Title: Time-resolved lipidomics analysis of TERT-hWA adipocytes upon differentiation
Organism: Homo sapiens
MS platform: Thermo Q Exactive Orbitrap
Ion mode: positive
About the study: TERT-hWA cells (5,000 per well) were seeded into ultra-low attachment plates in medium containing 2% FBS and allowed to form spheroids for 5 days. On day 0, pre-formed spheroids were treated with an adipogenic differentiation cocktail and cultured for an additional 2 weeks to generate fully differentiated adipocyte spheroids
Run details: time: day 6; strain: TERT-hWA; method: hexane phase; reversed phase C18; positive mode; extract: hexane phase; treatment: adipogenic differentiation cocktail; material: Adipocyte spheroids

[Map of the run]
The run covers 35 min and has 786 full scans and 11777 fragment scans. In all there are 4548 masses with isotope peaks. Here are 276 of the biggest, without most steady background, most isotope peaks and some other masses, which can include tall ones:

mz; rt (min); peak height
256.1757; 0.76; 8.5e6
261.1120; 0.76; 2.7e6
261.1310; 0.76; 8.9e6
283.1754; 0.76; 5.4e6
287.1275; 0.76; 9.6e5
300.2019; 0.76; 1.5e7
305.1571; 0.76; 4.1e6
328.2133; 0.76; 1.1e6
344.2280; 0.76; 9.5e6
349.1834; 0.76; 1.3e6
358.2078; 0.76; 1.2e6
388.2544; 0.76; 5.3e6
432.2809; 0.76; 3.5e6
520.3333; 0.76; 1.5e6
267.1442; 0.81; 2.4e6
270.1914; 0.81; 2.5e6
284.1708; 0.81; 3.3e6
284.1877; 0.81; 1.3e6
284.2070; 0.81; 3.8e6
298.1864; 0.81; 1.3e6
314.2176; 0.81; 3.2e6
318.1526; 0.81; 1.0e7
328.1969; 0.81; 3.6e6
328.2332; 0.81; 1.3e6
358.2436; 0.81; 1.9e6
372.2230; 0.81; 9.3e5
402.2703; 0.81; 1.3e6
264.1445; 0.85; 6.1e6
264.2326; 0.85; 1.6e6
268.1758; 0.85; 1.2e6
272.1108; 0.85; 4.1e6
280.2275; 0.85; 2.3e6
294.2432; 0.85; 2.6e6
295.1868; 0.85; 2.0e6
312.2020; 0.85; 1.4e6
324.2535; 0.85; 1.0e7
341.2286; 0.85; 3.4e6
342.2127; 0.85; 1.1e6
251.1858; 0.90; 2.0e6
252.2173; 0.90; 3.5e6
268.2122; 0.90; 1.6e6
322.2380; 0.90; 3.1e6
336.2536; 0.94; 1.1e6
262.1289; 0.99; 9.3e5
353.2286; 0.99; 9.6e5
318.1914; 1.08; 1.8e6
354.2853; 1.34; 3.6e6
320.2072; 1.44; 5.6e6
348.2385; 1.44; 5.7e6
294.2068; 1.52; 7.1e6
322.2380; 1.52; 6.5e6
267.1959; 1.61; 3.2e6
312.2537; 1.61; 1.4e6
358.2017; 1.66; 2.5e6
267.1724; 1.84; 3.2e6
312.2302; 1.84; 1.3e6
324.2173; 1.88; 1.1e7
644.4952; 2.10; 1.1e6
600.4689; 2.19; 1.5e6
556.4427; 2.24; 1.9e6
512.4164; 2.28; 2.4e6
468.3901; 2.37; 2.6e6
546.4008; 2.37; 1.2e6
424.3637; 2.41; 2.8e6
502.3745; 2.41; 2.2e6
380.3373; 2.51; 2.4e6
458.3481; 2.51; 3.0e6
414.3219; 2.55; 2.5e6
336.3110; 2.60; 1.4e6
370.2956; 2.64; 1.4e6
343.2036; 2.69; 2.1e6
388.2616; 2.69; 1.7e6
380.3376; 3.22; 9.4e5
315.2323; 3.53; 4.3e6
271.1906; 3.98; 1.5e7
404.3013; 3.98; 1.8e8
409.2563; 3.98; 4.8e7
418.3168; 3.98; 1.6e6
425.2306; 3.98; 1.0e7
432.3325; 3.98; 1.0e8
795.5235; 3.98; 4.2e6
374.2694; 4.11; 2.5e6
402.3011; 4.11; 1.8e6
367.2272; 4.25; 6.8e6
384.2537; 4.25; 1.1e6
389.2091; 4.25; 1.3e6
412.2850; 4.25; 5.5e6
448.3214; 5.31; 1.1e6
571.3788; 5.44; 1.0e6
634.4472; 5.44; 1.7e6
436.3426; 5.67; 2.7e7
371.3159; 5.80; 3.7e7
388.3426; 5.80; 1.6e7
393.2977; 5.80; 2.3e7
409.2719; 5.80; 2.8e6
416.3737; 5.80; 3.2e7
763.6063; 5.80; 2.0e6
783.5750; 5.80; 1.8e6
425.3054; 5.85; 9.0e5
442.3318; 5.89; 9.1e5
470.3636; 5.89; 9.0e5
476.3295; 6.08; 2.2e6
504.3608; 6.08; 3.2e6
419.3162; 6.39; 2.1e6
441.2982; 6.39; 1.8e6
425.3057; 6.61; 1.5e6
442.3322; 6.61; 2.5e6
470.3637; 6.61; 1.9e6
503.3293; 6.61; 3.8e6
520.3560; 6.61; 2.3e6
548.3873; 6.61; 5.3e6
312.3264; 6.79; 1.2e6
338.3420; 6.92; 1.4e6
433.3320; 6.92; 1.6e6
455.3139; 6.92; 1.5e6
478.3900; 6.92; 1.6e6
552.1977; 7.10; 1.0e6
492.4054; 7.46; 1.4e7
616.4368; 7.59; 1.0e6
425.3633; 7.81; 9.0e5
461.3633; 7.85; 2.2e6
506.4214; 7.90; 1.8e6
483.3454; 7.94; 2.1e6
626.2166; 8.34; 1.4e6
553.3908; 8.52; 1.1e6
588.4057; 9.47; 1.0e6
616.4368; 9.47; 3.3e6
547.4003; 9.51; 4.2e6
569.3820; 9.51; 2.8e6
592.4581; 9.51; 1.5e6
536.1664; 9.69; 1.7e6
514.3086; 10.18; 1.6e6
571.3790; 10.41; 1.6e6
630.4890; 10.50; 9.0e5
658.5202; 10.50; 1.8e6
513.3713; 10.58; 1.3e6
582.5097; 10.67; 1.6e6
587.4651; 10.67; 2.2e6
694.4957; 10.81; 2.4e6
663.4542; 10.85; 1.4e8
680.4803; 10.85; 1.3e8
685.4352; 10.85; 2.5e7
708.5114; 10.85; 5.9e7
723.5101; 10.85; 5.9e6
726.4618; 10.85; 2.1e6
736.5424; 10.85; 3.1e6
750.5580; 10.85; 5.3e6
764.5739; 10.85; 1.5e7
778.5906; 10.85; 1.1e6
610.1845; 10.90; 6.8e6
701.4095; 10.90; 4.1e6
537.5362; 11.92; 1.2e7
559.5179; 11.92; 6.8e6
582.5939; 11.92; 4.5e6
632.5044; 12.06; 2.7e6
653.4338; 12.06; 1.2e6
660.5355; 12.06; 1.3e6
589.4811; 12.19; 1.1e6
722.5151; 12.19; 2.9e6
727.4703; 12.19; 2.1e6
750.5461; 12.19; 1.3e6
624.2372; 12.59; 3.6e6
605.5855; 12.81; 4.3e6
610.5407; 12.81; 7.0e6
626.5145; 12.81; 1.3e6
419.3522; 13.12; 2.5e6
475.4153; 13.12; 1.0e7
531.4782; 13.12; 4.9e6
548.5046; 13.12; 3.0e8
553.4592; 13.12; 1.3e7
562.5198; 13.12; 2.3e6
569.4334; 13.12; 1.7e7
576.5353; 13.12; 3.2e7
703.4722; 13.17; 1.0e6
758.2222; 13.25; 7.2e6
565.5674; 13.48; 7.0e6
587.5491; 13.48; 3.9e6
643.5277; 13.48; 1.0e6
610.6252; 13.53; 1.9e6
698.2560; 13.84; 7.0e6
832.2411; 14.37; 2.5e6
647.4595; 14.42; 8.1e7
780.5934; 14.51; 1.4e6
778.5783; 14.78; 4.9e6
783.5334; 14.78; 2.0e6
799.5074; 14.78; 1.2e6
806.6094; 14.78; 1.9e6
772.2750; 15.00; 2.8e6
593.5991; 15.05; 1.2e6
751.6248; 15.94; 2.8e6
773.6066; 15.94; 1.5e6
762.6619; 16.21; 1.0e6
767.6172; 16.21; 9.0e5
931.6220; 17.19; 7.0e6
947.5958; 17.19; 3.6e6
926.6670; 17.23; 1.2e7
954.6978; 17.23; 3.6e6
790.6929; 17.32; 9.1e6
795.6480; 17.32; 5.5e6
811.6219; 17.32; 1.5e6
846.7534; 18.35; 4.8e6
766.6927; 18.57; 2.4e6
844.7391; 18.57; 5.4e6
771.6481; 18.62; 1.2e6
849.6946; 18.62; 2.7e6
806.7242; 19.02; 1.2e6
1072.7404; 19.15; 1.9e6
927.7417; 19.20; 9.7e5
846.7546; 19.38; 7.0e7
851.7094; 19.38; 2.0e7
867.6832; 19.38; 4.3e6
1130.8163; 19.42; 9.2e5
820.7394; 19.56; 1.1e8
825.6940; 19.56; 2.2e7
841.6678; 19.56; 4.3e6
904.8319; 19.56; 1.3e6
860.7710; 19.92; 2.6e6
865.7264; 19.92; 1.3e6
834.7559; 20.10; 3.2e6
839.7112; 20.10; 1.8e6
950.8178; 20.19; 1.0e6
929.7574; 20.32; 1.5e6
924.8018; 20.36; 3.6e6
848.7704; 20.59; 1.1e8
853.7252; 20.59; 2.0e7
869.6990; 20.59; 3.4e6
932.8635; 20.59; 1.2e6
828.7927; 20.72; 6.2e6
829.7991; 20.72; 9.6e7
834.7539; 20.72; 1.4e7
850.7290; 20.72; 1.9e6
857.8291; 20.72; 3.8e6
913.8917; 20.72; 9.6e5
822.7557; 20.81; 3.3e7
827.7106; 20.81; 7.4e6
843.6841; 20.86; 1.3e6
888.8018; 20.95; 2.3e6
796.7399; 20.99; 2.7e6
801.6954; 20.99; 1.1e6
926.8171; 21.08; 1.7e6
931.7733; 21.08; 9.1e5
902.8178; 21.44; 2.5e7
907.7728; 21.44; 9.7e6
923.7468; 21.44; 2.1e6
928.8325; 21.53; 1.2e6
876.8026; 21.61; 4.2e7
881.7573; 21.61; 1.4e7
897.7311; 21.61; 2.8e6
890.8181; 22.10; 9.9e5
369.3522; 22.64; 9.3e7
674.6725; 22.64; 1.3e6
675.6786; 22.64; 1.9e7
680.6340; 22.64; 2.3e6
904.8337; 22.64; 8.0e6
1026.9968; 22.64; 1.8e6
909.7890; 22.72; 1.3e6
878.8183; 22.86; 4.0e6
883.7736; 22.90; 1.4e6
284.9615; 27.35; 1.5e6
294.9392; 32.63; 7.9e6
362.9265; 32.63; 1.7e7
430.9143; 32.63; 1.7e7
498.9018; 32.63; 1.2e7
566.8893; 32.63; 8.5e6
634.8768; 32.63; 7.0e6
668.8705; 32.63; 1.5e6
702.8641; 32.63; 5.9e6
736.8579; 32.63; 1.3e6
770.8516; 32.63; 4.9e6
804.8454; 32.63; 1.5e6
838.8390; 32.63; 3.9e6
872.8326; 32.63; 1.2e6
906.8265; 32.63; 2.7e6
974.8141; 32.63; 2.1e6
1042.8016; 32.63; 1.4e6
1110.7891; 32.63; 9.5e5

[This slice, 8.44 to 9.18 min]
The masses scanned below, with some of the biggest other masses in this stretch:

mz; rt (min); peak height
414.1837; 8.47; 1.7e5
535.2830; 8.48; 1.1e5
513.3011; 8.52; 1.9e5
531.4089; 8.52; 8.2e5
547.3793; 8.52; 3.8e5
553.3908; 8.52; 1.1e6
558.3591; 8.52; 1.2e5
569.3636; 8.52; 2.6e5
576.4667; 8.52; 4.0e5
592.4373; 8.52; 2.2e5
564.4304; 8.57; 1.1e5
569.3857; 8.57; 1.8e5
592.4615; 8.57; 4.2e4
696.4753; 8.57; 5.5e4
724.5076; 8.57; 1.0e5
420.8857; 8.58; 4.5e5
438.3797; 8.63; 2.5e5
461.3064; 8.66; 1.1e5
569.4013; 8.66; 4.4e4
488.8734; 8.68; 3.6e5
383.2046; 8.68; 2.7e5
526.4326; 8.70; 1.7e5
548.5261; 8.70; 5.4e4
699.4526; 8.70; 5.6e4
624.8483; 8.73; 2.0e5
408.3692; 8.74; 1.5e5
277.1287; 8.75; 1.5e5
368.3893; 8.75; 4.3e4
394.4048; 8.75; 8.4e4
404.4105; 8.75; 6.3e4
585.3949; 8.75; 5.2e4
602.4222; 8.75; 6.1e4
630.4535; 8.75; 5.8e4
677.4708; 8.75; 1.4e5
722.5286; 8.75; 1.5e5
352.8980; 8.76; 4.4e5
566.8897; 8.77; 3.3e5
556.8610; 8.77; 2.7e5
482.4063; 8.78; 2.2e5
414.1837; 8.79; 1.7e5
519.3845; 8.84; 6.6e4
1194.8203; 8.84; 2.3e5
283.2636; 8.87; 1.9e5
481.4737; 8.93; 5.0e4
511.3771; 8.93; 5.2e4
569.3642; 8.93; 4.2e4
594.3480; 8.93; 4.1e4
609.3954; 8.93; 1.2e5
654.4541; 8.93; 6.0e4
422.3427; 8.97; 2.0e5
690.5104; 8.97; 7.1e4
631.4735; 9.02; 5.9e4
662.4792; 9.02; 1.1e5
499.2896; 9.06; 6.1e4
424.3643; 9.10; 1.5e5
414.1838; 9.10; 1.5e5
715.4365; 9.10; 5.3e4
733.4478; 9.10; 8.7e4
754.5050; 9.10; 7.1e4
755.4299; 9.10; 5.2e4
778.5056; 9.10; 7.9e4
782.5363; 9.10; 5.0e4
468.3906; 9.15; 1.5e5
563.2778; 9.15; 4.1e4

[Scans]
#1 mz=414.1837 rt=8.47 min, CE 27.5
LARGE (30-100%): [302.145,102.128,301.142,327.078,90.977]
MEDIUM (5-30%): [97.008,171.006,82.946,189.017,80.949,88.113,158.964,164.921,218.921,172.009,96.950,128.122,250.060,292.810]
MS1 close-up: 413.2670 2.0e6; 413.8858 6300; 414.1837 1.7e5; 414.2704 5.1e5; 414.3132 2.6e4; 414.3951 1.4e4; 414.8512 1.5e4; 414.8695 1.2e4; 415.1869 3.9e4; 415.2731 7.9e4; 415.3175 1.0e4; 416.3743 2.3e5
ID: Small ions: 102.128 C6H16N+, 88.113 C5H14N+. No confident formula. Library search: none. The spectrum may be mixed.

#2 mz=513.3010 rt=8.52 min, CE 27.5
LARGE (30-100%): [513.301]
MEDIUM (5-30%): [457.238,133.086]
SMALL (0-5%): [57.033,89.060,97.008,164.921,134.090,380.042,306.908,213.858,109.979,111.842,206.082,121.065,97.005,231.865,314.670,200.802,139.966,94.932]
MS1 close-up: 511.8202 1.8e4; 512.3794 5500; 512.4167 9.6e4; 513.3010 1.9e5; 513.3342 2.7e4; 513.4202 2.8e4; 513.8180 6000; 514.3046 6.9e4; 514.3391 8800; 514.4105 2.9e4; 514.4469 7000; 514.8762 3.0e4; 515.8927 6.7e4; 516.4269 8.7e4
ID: Mass differences fit C4H8 to 457.238. Small ions: 133.086 C6H13O3+, 121.065 C8H9O+, 89.060 C4H9O2+, 57.033 C3H5O+. Often a marker: 133.086 (polyethylene glycol unit), 89.060 (polyethylene glycol unit); isomers are possible. No confident formula. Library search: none.

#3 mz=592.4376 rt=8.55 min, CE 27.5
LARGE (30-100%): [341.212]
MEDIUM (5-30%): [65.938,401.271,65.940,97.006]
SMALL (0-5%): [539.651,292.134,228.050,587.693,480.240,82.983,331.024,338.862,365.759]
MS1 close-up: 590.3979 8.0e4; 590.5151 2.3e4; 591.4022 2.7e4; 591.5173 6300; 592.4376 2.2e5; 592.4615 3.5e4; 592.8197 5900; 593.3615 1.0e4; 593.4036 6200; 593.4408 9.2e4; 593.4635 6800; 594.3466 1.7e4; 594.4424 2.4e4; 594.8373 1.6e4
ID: No confident formula. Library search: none.

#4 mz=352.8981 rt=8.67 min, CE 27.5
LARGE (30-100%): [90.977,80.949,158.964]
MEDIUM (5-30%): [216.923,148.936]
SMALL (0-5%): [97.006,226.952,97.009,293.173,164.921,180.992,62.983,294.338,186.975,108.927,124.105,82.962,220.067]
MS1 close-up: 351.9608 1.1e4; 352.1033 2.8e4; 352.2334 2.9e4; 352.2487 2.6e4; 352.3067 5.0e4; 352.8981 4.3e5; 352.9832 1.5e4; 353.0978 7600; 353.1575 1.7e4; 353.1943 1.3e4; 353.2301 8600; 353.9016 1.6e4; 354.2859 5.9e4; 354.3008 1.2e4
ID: Reads as inorganic or metal-containing ion. Confidence 0.80.

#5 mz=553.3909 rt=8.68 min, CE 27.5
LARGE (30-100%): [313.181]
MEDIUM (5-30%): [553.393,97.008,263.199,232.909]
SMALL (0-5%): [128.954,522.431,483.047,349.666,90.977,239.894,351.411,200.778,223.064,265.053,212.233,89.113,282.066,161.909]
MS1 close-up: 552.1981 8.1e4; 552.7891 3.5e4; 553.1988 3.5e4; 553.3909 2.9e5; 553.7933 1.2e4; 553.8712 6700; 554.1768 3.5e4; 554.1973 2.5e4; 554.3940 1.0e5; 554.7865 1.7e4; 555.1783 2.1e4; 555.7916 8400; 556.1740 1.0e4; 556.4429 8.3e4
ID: [M+Na]+ of C30H58O5S; probably CCCCCCCCCCCCOC(=O)CCSCCC(=O)OCCCCCCC(O)CCCCC or a near isomer. Confidence 0.81. Class: Carboxylic acids and derivatives. This ion alone may not settle the call.
Peak formulas, by exact mass:
- 97.008 C3H6NaS+
- 263.199 C15H28NaO2+
- 313.181 C15H30NaO3S+
- 553.393 C30H58NaO5S+ (precursor)

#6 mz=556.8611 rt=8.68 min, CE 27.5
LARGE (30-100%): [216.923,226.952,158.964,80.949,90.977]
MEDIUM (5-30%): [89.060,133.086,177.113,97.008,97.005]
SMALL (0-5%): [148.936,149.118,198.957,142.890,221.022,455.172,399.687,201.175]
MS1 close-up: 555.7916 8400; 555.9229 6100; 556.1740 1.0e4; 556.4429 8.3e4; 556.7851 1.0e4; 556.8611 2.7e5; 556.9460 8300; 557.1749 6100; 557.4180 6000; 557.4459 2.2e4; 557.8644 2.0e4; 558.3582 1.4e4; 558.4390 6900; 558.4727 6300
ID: Reads as inorganic or metal-containing ion. Confidence 0.80.

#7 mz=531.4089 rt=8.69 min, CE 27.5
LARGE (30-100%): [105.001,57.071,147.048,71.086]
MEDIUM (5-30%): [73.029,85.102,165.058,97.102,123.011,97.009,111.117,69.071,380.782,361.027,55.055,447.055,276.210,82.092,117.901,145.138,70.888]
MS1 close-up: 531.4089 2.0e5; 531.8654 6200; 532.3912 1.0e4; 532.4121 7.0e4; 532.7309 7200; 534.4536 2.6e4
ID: Comes out with scan 5, and the two masses fit one molecule, C30H58O5S, as [M+Na]+ there and [M+H]+ here. [M+H]+ of C30H58O5S; probably CCCCCCCCCCCCOC(=O)CCSCCC(=O)OCCCCCCC(O)CCCCC or a near isomer. Confidence 0.81. Class: Carboxylic acids and derivatives. A better scan would help confirm this.
Peak formulas, by exact mass:
- 55.055 C4H7+
- 57.071 C4H9+
- 69.071 C5H9+
- 71.086 C5H11+
- 73.029 C3H5O2+
- 85.102 C6H13+
- 97.102 C7H13+
- 105.001 C3H5O2S+
- 111.117 C8H15+
- 123.011 C3H7O3S+
- 147.048 C6H11O2S+
- 165.058 C6H13O3S+

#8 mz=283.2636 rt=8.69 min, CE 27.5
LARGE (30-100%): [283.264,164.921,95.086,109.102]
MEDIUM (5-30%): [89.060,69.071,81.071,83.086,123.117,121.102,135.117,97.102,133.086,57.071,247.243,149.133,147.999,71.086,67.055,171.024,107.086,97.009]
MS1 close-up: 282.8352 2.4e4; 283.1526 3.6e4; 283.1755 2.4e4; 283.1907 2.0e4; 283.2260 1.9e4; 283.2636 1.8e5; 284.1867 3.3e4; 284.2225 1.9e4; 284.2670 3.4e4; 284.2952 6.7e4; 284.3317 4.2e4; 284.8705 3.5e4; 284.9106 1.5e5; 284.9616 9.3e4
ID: Likely formula C18H34O2 ([M+H]+, ion C18H35O2+). Confidence 0.77.
Peak formulas, by exact mass:
- 57.071 C4H9+
- 67.055 C5H7+
- 69.071 C5H9+
- 71.086 C5H11+
- 81.071 C6H9+
- 83.086 C6H11+
- 95.086 C7H11+
- 97.102 C7H13+
- 107.086 C8H11+
- 109.102 C8H13+
- 121.102 C9H13+
- 123.117 C9H15+
- 135.117 C10H15+
- 149.133 C11H17+
- 247.243 C18H31+ (2 H2O lost)
- 283.264 C18H35O2+ (precursor)

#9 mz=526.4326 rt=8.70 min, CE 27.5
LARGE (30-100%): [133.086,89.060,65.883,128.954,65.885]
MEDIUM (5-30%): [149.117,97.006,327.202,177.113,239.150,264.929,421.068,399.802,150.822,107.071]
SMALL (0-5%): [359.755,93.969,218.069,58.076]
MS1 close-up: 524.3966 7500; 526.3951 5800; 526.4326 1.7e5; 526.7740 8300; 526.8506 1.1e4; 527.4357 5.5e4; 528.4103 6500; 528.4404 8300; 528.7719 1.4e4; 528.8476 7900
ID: Likely formula C27H56O8 ([M+NH4]+, ion C27H60NO8+). Confidence 0.92. Class: Organooxygen compounds. A better scan would help confirm this.
Candidates for C27H56O8 [M+NH4]+, with the chance of each:
- CCCCCCCCCCCCCOCCOCCOCCOCCOCCOCCOCCO 17%
- CCCCCCCCCCCC(C)OCCOCCOCCOCCOCCOCCOCCO (in silico) 9%
- not listed 74%
Peak formulas, by exact mass:
- 107.071 C4H11O3+
- 149.117 C7H17O3+
- 239.150 C10H23O6+
- 327.202 C14H31O8+

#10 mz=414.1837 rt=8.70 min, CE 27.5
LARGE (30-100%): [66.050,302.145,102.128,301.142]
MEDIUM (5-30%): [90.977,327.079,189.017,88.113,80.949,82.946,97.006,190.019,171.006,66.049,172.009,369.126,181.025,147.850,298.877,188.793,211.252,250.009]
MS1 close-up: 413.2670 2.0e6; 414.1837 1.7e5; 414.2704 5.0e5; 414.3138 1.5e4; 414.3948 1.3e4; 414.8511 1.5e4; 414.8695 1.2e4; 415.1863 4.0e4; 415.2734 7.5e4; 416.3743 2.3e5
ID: Small ions: 102.128 C6H16N+, 88.113 C5H14N+. No confident formula. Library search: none. The spectrum may be mixed.

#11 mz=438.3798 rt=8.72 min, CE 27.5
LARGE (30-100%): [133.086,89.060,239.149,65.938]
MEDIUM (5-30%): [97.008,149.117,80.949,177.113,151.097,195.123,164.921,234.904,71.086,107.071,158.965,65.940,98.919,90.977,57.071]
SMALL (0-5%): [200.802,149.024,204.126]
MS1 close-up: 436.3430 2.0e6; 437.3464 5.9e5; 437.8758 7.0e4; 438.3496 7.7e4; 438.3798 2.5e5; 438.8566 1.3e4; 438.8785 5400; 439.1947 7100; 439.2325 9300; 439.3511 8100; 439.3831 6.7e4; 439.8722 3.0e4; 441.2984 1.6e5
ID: Likely formula C23H48O6 ([M+NH4]+, ion C23H52NO6+). Confidence 0.89. Class: Organooxygen compounds.
Peak formulas, by exact mass:
- 57.071 C4H9+
- 71.086 C5H11+
- 107.071 C4H11O3+
- 149.117 C7H17O3+
- 151.097 C6H15O4+
- 195.123 C8H19O5+
- 239.149 C10H23O6+

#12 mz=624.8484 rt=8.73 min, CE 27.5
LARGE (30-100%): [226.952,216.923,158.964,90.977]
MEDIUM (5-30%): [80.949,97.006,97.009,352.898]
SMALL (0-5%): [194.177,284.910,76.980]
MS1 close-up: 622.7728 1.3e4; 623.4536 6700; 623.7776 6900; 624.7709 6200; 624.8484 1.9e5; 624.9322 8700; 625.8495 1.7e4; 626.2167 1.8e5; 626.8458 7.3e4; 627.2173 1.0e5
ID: Reads as inorganic or metal-containing ion. Confidence 0.80.

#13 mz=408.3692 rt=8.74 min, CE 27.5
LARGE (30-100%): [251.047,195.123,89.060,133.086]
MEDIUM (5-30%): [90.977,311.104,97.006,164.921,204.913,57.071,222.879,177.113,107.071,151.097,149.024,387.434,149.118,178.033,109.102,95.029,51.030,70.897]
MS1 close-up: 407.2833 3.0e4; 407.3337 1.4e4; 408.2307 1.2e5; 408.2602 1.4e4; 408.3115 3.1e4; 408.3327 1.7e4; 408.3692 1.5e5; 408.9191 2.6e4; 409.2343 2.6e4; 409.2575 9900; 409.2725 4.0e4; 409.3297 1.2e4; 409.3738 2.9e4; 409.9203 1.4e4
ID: Ion formula probably C22H50NO5+. Confidence 0.64. The spectrum may be mixed.
Candidates for C22H46O5 [M+NH4]+, with the chance of each:
- 2-[2-[2-(2-tetradecoxyethoxy)ethoxy]ethoxy]ethanol, CCCCCCCCCCCCCCOCCOCCOCCOCCO 39%
- CCCCCCCCCCCCC(C)OCCOCCOCCOCCO (in silico) 3%
- not listed 58%
Peak formulas, by exact mass:
- 57.071 C4H9+
- 107.071 C4H11O3+
- 109.102 C8H13+
- 149.118 C7H17O3+
- 151.097 C6H15O4+
- 195.123 C8H19O5+

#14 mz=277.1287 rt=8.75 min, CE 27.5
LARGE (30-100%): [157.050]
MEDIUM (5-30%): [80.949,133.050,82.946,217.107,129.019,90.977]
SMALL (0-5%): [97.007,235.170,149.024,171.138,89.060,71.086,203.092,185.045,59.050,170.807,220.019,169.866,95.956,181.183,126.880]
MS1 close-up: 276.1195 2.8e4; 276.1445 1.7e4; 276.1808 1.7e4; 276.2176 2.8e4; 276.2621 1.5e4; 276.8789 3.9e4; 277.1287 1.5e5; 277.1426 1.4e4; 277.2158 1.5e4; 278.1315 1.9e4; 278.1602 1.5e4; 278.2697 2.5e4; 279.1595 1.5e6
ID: [M+H]+ of C12H20O7, probably Triethyl citrate, CCOC(=O)CC(O)(CC(=O)OCC)C(=O)OCC. Confidence 0.87. Class: Carboxylic acids and derivatives.
Candidates for C12H20O7 [M+H]+, with the chance of each:
- Triethyl citrate, CCOC(=O)CC(O)(CC(=O)OCC)C(=O)OCC 87%
- not listed 13%
Peak formulas, by exact mass:
- 129.019 C5H5O4+
- 133.050 C5H9O4+
- 157.050 C7H9O4+
- 217.107 C10H17O5+ (C2H4O2 lost)

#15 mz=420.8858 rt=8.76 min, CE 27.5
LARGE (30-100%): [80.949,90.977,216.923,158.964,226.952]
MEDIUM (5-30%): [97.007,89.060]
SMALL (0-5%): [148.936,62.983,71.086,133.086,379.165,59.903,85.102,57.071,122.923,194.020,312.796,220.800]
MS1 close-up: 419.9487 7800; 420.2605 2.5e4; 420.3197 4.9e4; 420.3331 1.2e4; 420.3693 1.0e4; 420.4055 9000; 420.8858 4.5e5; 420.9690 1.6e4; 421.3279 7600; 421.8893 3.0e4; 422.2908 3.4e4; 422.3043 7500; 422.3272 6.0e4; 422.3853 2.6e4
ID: Reads as inorganic or metal-containing ion. Confidence 0.80.

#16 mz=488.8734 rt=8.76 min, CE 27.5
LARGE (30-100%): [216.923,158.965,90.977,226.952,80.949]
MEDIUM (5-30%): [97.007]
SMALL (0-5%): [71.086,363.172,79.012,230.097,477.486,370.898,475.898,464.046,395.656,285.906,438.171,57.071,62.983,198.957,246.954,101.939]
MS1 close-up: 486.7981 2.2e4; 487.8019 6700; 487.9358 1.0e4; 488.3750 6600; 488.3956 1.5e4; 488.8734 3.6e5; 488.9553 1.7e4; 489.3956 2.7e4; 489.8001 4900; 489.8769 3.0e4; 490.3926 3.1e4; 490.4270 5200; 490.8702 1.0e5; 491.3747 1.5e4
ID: Reads as inorganic or metal-containing ion. Confidence 0.80.

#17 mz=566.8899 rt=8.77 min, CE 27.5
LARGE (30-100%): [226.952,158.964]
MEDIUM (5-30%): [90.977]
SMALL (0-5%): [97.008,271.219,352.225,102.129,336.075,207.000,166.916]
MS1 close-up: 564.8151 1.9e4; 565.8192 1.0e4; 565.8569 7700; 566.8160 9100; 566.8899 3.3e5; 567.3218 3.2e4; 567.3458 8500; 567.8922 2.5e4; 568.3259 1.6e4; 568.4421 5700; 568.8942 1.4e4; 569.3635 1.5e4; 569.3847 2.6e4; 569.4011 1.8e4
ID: Reads as salt cluster ion. Confidence 0.80.

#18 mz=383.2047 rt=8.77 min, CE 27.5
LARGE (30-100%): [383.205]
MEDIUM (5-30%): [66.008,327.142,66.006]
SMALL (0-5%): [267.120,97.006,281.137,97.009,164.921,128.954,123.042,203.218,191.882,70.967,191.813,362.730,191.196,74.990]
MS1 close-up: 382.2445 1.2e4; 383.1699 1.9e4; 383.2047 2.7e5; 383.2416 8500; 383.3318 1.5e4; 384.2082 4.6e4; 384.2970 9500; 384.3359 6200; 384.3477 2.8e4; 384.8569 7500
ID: [M+Na]+ of C18H32O7; probably Tributyl citrate, CCCCOC(=O)CC(O)(CC(=O)OCCCC)C(=O)OCCCC or a near isomer. Confidence 0.74. Class: Carboxylic acids and derivatives.
Candidates for C18H32O7 [M+Na]+, with the chance of each:
- Tributyl citrate, CCCCOC(=O)CC(O)(CC(=O)OCCCC)C(=O)OCCCC 24%
- tris(2-methylpropyl) 2-hydroxypropane-1,2,3-tricarboxylate, CC(C)COC(=O)CC(O)(CC(=O)OCC(C)C)C(=O)OCC(C)C 16%
- not listed 60%
Peak formulas, by exact mass:
- 123.042 C5H8NaO2+
- 281.137 C13H22NaO5+
- 327.142 C14H24NaO7+ (C4H8 lost)
- 383.205 C18H32NaO7+ (precursor)

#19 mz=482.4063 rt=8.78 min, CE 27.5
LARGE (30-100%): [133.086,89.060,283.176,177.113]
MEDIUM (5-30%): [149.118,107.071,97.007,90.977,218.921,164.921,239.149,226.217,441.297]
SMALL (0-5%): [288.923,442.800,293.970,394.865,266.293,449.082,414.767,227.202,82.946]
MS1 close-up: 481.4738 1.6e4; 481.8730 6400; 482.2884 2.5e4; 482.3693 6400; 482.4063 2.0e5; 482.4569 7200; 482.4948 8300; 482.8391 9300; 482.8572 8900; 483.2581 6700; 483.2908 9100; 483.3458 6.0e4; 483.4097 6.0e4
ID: Likely formula C25H52O7 ([M+NH4]+, ion C25H56NO7+). Confidence 0.88. Class: Organooxygen compounds.
Candidates for C25H52O7 [M+NH4]+, with the chance of each:
- CCCCCCCCCCCCCOCCOCCOCCOCCOCCOCCO 27%
- CCCCCCCCCCCC(C)OCCOCCOCCOCCOCCOCCO (in silico) 8%
- not listed 65%
Peak formulas, by exact mass:
- 107.071 C4H11O3+
- 149.118 C7H17O3+
- 226.217 C14H28NO+
- 227.202 C14H27O2+
- 239.149 C10H23O6+
- 283.176 C12H27O7+

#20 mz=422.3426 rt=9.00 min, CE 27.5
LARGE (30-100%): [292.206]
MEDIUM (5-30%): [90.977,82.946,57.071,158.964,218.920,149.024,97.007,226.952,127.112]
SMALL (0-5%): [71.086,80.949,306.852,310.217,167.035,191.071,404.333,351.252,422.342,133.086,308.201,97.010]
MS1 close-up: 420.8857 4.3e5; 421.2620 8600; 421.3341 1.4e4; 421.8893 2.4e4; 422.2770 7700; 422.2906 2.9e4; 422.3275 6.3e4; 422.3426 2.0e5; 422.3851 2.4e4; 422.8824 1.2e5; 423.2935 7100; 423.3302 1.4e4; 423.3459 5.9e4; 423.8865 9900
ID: Candidate ion formulas, none certain: C29H44NO+, score 0.89. The first would be C29H43NO as [M+H]+. If C29H44NO+: assigned product ions: 310.217 C21H28NO+, 292.206 C21H26N+, 127.112 C8H15O+, 71.086 C5H11+, 57.071 C4H9+. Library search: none.

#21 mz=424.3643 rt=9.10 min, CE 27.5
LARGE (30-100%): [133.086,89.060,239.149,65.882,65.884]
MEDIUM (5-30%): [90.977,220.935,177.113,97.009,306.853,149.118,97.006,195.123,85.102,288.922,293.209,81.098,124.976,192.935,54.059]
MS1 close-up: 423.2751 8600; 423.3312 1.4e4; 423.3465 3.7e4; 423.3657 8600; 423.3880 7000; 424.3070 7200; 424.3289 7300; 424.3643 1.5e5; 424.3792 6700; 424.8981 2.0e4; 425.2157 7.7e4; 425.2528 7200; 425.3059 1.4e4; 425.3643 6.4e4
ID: [M+NH4]+ of C22H46O6; probably Laureth-5, CCCCCCCCCCCCOCCOCCOCCOCCOCCO or a near isomer. Confidence 0.72.
Candidates for C22H46O6 [M+NH4]+, with the chance of each:
- Laureth-5, CCCCCCCCCCCCOCCOCCOCCOCCOCCO 44%
- CCCCCCCCOCCOCCOCCOCCOCCOCCCC 7%
- CCCCCCOCCOCCOCCOCCOCCOCCCCCC 4%
- not listed 45%
Peak formulas, by exact mass:
- 85.102 C6H13+
- 149.118 C7H17O3+
- 195.123 C8H19O5+
- 239.149 C10H23O6+

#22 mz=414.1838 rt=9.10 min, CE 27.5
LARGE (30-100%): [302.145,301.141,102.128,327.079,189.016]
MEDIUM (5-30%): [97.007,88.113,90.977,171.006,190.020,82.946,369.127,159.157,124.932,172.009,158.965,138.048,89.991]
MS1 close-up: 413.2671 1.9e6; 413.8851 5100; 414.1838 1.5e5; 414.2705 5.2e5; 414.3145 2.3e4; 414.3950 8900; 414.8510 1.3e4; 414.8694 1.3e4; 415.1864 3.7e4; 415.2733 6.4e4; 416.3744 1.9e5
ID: Small ions: 102.128 C6H16N+, 88.113 C5H14N+. No confident formula. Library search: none. The spectrum may be mixed.

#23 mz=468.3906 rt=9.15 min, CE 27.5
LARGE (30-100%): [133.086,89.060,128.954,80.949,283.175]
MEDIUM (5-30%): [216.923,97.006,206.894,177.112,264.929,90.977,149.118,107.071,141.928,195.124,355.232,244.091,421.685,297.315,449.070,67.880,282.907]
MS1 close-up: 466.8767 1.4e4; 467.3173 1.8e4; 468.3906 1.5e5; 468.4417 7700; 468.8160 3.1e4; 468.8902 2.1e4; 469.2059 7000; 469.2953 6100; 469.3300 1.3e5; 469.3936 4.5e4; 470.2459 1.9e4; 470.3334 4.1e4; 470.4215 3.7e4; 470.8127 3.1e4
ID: Likely formula C24H50O7 ([M+NH4]+, ion C24H54NO7+). Confidence 0.78. Class: Organooxygen compounds.
Candidates for C24H50O7 [M+NH4]+, with the chance of each:
- Hexaethylene glycol monododecyl ether, CCCCCCCCCCCCOCCOCCOCCOCCOCCOCCO 19%
- not listed 81%
Peak formulas, by exact mass:
- 107.071 C4H11O3+
- 149.118 C7H17O3+
- 195.124 C8H19O5+
- 283.175 C12H27O7+

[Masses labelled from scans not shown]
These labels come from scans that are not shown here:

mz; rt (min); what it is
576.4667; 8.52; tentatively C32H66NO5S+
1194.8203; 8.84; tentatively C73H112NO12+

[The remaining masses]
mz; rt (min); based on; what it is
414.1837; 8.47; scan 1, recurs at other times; unknown (perhaps background, or a peak's tail)
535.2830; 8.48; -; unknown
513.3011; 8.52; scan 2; unknown
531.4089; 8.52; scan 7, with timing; probably [M+H]+ of the molecule that gives 553.3908 (likely CCCCCCCCCCCCOC(=O)CCSCCC(=O)OCCCCCCC(O)CCCCC or an isomer), usually a lab contaminant
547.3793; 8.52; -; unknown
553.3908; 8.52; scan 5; likely CCCCCCCCCCCCOC(=O)CCSCCC(=O)OCCCCCCC(O)CCCCC or an isomer, C30H58O5S [M+Na]+, usually a lab contaminant
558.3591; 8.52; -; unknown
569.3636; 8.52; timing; probably [M+K]+ of the molecule that gives 553.3908 (likely CCCCCCCCCCCCOC(=O)CCSCCC(=O)OCCCCCCC(O)CCCCC or an isomer), usually a lab contaminant
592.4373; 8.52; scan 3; unknown
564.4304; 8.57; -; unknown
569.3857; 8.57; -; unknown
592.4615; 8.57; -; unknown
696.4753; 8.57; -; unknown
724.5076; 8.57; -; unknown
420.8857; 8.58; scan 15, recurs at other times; probably an inorganic or metal-containing ion (perhaps background, or a peak's tail)
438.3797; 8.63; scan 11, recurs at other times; probably C23H48O6 [M+NH4]+ (perhaps background, or a peak's tail)
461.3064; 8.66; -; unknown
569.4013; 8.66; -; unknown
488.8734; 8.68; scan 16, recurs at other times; probably an inorganic or metal-containing ion (perhaps background, or a peak's tail)
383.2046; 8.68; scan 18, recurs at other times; likely Tributyl citrate or an isomer, C18H32O7 [M+Na]+, usually a lab contaminant (perhaps background, or a peak's tail)
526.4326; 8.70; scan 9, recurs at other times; probably C27H56O8 [M+NH4]+ (perhaps background, or a peak's tail)
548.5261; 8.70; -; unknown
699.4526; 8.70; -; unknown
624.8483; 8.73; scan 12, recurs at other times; probably an inorganic or metal-containing ion (perhaps background, or a peak's tail)
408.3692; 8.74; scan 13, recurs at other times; tentatively C22H50NO5+ (the spectrum may be mixed) (perhaps background, or a peak's tail)
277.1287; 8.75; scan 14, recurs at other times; likely Triethyl citrate, C12H20O7 [M+H]+, usually a lab contaminant (perhaps background, or a peak's tail)
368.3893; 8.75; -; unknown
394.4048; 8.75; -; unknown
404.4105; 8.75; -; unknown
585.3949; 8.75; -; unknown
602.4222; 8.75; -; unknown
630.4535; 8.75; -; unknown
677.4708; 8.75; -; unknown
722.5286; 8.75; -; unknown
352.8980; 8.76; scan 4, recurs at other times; probably an inorganic or metal-containing ion (perhaps background, or a peak's tail)
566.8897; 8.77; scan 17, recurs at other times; probably a salt cluster ion (perhaps background, or a peak's tail)
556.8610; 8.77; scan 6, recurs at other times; probably an inorganic or metal-containing ion (perhaps background, or a peak's tail)
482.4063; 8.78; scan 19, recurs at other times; probably C25H52O7 [M+NH4]+ (perhaps background, or a peak's tail)
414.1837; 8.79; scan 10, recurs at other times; unknown (perhaps background, or a peak's tail)
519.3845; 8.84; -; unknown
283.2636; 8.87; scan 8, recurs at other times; probably C18H34O2 [M+H]+ (perhaps background, or a peak's tail)
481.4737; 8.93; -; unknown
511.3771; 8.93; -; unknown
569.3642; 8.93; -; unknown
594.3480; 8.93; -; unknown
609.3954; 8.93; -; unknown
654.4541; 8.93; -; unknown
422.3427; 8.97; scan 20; unknown
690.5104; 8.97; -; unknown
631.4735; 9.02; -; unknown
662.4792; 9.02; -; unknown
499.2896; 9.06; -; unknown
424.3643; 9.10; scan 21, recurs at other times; likely Laureth-5 or an isomer, C22H46O6 [M+NH4]+, usually a lab contaminant (perhaps background, or a peak's tail)
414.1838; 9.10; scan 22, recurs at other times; unknown (perhaps background, or a peak's tail)
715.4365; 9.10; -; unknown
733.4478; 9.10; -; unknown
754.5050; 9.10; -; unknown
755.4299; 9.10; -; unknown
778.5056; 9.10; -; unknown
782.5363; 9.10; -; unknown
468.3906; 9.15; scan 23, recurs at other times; probably C24H50O7 [M+NH4]+ (perhaps background, or a peak's tail)
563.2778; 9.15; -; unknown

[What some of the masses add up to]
- At 8.52 min, 3 masses probably come from one molecule, likely CCCCCCCCCCCCOC(=O)CCSCCC(=O)OCCCCCCC(O)CCCCC or an isomer (C30H58O5S), usually a lab contaminant: 553.3908 [M+Na]+, 531.4089 [M+H]+ and 569.3636 [M+K]+.